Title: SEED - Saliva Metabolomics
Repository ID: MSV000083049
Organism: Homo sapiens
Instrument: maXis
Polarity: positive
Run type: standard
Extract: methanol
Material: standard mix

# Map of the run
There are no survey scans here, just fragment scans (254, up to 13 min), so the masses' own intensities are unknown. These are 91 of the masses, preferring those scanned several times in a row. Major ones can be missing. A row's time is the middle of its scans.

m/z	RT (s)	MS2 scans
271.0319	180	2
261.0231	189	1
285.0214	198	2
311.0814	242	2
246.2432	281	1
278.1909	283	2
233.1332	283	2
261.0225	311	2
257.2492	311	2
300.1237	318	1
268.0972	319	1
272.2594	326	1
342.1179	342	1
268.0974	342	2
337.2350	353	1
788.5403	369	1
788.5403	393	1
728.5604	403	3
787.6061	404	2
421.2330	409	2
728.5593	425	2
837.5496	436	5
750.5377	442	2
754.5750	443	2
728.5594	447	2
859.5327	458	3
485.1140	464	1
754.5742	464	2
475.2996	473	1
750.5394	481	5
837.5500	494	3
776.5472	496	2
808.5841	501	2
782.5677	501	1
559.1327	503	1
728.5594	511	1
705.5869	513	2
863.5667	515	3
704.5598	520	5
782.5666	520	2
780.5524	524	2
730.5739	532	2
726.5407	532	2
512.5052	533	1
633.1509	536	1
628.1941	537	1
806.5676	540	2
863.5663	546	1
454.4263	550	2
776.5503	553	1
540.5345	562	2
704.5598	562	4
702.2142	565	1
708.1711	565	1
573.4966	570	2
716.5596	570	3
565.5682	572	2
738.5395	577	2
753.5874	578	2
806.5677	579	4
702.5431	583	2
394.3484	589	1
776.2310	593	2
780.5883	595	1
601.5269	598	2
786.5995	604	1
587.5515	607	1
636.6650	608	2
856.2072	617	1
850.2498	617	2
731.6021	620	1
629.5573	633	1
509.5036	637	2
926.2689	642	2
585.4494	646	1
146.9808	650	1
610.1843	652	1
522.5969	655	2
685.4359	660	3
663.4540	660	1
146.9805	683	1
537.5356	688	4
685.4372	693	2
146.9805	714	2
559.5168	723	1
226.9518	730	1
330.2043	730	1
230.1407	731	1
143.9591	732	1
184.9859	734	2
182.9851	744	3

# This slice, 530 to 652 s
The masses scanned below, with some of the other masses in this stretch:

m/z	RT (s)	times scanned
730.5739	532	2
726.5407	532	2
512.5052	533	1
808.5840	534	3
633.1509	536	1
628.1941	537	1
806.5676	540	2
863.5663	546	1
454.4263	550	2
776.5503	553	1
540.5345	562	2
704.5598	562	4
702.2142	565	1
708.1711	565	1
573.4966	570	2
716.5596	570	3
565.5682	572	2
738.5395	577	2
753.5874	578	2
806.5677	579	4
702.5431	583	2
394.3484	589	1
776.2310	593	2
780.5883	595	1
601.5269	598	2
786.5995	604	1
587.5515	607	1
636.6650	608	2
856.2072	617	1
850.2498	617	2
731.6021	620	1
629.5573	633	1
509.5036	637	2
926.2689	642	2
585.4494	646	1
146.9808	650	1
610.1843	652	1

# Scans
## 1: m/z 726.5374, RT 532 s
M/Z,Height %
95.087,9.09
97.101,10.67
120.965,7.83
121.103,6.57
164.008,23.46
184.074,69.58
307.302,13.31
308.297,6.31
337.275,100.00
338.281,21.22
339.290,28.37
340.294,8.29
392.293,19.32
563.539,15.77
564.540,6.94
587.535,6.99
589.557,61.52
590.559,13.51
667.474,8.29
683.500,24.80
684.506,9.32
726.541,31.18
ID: Tentatively the lipid PE O-34:1 (C39H78NO7P, [M+Na]+).
Annotated peaks:
  726.541 precursor
  683.500 C37H73NaO7P+ (loss of C2H5N)
  667.474 C36H69NaO7P+ (loss of C3H9N)
  589.557 C37H74NaO3+
  308.297 C20H38NO+
  307.302 C21H39O+
  164.008 C2H8NNaO4P+
  121.103 C9H13+
  97.101 C7H13+
  95.087 C7H11+

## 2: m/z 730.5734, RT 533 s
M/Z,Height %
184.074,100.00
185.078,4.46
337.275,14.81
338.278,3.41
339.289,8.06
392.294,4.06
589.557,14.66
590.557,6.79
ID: Composition C41H81NO7P+; not identified further.
Annotated peaks:
  589.557 C39H73O3+
  339.289 C21H39O3+
  337.275 C21H37O3+

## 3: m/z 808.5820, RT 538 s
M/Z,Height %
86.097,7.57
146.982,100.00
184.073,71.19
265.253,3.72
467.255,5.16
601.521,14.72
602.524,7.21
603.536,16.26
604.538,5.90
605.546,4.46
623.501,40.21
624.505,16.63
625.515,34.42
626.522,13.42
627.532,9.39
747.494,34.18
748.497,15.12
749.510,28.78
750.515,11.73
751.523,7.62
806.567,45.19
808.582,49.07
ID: Tentative composition C44H84NNaO8P+.
Annotated peaks:
  808.582 precursor
  751.523 C41H77NaO8P+ (loss of C3H7N)
  749.510 C41H75NaO8P+ (loss of C3H9N)
  626.522 C35H74NNaO4P+
  467.255 C23H41NaO6P+
  146.982 C2H5NaO4P+
  86.097 C5H12N+

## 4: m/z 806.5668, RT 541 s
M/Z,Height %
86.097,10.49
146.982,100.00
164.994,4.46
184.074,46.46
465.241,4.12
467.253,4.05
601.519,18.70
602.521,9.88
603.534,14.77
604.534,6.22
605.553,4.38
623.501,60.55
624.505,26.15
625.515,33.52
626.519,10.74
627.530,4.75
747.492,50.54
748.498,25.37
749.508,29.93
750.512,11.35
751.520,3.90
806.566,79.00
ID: Tentative composition C44H82NNaO8P+.
Annotated peaks:
  806.566 precursor
  749.508 C41H75NaO8P+ (loss of C3H7N)
  748.498 C40H72NNaO8P+ (loss of C4H10)
  747.492 C41H73NaO8P+ (loss of C3H9N)
  465.241 C23H39NaO6P+
  146.982 C2H5NaO4P+
  86.097 C5H12N+

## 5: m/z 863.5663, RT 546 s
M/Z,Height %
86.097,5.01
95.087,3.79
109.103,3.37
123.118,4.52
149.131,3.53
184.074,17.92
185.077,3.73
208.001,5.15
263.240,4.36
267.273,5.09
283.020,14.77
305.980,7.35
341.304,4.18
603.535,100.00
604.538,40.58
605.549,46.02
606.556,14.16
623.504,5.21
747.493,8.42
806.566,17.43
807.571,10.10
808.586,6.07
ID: Ion C45H84O13P+, likely [M+H]+ of C45H83O13P; structure open.
Annotated peaks:
  807.571 C43H84O11P+ (loss of C2O2)
  623.504 C34H72O7P+
  603.535 C39H71O4+
  341.304 C21H41O3+
  283.020 C8H12O9P+
  263.240 C18H31O+
  123.118 C9H15+

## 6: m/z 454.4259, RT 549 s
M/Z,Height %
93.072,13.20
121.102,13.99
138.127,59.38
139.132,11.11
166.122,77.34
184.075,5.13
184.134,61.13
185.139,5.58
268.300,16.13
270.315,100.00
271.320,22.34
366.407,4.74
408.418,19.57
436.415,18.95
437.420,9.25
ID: [M+H]+ of C28H55NO3; a weak lead is 10-(octadecylamino)-10-oxodecanoic acid, CCCCCCCCCCCCCCCCCCNC(=O)CCCCCCCCC(=O)O or something close to it.
Annotated peaks:
  436.415 C28H54NO2+ (loss of H2O)
  408.418 C27H54NO+ (loss of CH2O2)
  366.407 C25H52N+ (loss of C3H4O3)
  270.315 C18H40N+
  268.300 C18H38N+
  184.134 C10H18NO2+
  166.122 C10H16NO+
  138.127 C9H16N+
  121.102 C9H13+

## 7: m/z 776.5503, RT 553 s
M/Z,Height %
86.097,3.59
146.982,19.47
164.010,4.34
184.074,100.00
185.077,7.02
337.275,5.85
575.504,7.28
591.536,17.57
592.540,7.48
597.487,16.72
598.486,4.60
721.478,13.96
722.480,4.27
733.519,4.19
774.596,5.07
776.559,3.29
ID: Tentative composition C45H79NO7P+.
Annotated peaks:
  776.559 precursor
  733.519 C43H74O7P+ (loss of C2H5N)
  591.536 C38H71O4+
  575.504 C37H67O4+
  337.275 C21H37O3+
  164.010 C4H7NO4P+

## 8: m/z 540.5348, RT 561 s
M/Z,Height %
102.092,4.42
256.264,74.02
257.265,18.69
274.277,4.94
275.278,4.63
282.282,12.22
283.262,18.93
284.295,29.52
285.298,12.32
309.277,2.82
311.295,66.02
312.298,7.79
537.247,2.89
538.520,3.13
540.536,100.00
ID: Composition C34H70NO3+; not identified further.
Annotated peaks:
  540.536 precursor
  311.295 C20H39O2+
  284.295 C18H38NO+
  283.262 C18H35O2+
  282.282 C18H36NO+
  274.277 C16H36NO2+
  256.264 C16H34NO+
  102.092 C5H12NO+

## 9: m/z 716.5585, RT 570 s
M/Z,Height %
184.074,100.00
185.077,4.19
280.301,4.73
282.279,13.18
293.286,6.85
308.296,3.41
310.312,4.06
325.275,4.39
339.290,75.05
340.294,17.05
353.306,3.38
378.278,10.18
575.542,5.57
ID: Tentative composition C40H79NO7P+. Class: Glycerophospholipids.
Annotated peaks:
  575.542 C38H71O3+
  339.290 C21H39O3+
  325.275 C20H37O3+
  310.312 C20H40NO+
  293.286 C20H37O+
  282.279 C18H36NO+
  280.301 C19H38N+

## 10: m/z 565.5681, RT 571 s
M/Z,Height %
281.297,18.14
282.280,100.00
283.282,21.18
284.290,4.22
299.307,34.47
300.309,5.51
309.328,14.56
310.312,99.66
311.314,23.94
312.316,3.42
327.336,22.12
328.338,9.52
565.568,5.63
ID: Likely N-[2-(hexadecanoylamino)ethyl]octadecanamide, CCCCCCCCCCCCCCCCCC(=O)NCCNC(=O)CCCCCCCCCCCCCCC or a close isomer (C36H72N2O2, [M+H]+).
Annotated peaks:
  565.568 precursor
  327.336 C20H43N2O+
  310.312 C20H40NO+
  309.328 C20H41N2+
  299.307 C18H39N2O+
  282.280 C18H36NO+
  281.297 C18H37N2+

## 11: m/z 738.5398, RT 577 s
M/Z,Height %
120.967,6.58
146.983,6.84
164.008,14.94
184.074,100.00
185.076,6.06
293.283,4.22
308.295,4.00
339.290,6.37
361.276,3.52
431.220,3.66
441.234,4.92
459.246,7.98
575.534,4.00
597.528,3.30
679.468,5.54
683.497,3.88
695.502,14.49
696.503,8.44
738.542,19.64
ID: Ion C42H77NO7P+, likely [M+H]+ of C42H76NO7P; structure open. Class: Glycerophospholipids. This scan alone may not settle the call.
Annotated peaks:
  738.542 precursor
  696.503 C39H71NO7P+ (loss of C3H6)
  695.502 C40H72O7P+ (loss of C2H5N)
  679.468 C39H68O7P+ (loss of C3H9N)
  339.290 C21H39O3+
  293.283 C20H37O+
  146.983 C4H4O4P+

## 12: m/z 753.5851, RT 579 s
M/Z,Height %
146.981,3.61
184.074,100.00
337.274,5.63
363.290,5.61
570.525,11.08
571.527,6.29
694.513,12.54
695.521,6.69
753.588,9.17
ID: Tentative composition C41H83N2NaO6P+. Class: Sphingolipids.
Annotated peaks:
  753.588 precursor
  694.513 C38H74NNaO6P+ (loss of C3H9N)

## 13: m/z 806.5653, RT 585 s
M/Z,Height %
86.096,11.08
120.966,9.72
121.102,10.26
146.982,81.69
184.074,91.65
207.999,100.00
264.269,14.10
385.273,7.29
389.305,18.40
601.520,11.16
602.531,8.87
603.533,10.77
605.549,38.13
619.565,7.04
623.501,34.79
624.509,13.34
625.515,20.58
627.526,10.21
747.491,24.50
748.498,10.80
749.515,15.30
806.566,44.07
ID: Tentative composition C46H81NO8P+.
Annotated peaks:
  806.566 precursor
  749.515 C43H74O8P+ (loss of C3H7N)
  748.498 C42H71NO8P+ (loss of C4H10)
  747.491 C43H72O8P+ (loss of C3H9N)
  624.509 C37H71NO4P+
  601.520 C39H69O4+
  389.305 C25H41O3+
  264.269 C18H34N+
  121.102 C9H13+
  86.096 C5H12N+

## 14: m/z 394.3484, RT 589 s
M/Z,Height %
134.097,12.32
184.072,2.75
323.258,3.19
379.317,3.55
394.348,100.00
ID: Tentatively DODPA, CC(C)(C)CC(C)(C)c1ccc(Nc2ccc(C(C)(C)CC(C)(C)C)cc2)cc1 (C28H43N, [M+H]+). This scan alone may not settle the call.
Annotated peaks:
  394.348 precursor
  134.097 C9H12N+
Possible structures for C28H43N [M+H]+ (probability):
  0.61 DODPA, CC(C)(C)CC(C)(C)c1ccc(Nc2ccc(C(C)(C)CC(C)(C)C)cc2)cc1
  0.13 CCCCCC(C)(C)c1ccc(Nc2ccc(C(C)(C)CCCCC)cc2)cc1
  0.26 not listed

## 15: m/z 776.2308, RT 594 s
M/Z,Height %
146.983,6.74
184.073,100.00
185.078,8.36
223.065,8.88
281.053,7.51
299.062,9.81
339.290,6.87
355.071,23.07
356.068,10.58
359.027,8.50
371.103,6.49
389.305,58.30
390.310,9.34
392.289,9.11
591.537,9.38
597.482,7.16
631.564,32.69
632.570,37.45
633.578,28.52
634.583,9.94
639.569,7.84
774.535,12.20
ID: Reads as siloxane background ion. This scan alone may not settle the call.

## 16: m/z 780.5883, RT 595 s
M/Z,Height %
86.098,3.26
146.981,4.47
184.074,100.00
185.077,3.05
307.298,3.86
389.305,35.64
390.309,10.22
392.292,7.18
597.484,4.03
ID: Composition C45H83NO7P+; not identified further.
Annotated peaks:
  389.305 C25H41O3+

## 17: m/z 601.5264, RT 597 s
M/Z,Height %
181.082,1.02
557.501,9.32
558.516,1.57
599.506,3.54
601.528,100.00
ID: Reads as inorganic or metal-containing ion. This scan alone may not settle the call.

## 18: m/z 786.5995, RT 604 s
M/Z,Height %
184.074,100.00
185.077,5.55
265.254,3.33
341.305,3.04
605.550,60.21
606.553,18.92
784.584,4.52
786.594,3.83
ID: [M+H]+ of PC 36:2, C44H84NO8P (rule-based lipid annotation).
Annotated peaks:
  786.594 precursor
  605.550 C39H73O4+

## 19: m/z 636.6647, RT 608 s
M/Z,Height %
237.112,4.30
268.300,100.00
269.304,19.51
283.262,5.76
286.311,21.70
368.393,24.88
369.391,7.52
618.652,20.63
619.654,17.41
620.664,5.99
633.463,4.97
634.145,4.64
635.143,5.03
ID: Ion C42H86NO2+, likely [M+H]+ of C42H85NO2; structure open.
Annotated peaks:
  618.652 C42H84NO+ (loss of H2O)
  368.393 C24H50NO+
  286.311 C18H40NO+
  283.262 C18H35O2+
  268.300 C18H38N+
Possible structures for C42H85NO2 [M+H]+ (probability):
  0.52 N-[(2S,3R)-3-hydroxyoctadecan-2-yl]tetracosanamide, CCCCCCCCCCCCCCCCCCCCCCCC(=O)NC(C)C(O)CCCCCCCCCCCCCCC
  0.05 N-(1-hydroxyoctadecan-2-yl)tetracosanamide, CCCCCCCCCCCCCCCCCCCCCCCC(=O)NC(CO)CCCCCCCCCCCCCCCC
  0.43 not listed

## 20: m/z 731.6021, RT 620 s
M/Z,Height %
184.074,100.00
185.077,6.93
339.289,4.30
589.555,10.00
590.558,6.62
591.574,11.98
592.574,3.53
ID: sphingomyelin; SM 36:1;O2; C41H83N2O6P; [M+H]+.
Annotated peaks:
  339.289 C21H39O3+

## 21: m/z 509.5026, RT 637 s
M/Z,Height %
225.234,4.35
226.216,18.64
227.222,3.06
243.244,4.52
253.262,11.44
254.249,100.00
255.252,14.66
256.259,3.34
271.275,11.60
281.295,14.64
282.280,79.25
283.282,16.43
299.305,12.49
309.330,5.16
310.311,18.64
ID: [M+H]+ of C32H64N2O2; a weak lead is N-[2-(tetradecanoylamino)ethyl]hexadecanamide, CCCCCCCCCCCCCCCC(=O)NCCNC(=O)CCCCCCCCCCCCC or something close to it.
Annotated peaks:
  310.311 C20H40NO+
  309.330 C20H41N2+
  299.305 C18H39N2O+
  282.280 C18H36NO+
  281.295 C18H37N2+
  271.275 C16H35N2O+
  254.249 C16H32NO+
  253.262 C16H33N2+
  243.244 C14H31N2O+
  226.216 C14H28NO+
  225.234 C14H29N2+

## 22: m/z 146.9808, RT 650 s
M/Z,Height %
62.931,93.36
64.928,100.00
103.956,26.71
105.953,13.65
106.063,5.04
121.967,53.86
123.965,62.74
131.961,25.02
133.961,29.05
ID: Reads as inorganic or metal-containing ion.

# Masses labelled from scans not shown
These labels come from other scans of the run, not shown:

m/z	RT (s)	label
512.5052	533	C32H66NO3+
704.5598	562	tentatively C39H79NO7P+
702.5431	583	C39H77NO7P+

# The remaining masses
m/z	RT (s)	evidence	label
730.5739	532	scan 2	C41H81NO7P+
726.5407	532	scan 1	tentatively PE O-34:1, C39H78NO7P [M+Na]+
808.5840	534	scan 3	tentatively C44H84NNaO8P+
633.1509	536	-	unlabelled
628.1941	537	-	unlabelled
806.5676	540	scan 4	tentatively C44H82NNaO8P+
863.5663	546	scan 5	probably C45H83O13P [M+H]+
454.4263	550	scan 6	tentatively 10-(octadecylamino)-10-oxodecanoic acid or an isomer, C28H55NO3 [M+H]+, usually a lab contaminant
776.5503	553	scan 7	tentatively C45H79NO7P+
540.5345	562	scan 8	C34H70NO3+
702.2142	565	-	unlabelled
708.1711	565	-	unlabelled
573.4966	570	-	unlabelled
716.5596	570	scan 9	tentatively C40H79NO7P+
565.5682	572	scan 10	likely N-[2-(hexadecanoylamino)ethyl]octadecanamide or an isomer, C36H72N2O2 [M+H]+, usually a lab contaminant
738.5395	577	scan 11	probably C42H76NO7P [M+H]+
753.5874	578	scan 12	tentatively C41H83N2NaO6P+
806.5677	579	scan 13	tentatively C46H81NO8P+
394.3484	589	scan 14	tentatively DODPA, C28H43N [M+H]+, usually a lab contaminant
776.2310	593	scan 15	probably a siloxane background ion
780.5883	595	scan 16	C45H83NO7P+
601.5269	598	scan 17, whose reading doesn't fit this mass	unlabelled
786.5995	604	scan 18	PC 36:2, C44H84NO8P [M+H]+
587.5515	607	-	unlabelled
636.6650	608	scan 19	probably C42H85NO2 [M+H]+
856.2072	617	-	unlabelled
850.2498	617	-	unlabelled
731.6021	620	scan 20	SM 36:1;O2, C41H83N2O6P [M+H]+
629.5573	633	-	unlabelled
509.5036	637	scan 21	tentatively N-[2-(tetradecanoylamino)ethyl]hexadecanamide or an isomer, C32H64N2O2 [M+H]+, usually a lab contaminant
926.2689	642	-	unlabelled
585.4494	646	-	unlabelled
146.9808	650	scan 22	probably an inorganic or metal-containing ion
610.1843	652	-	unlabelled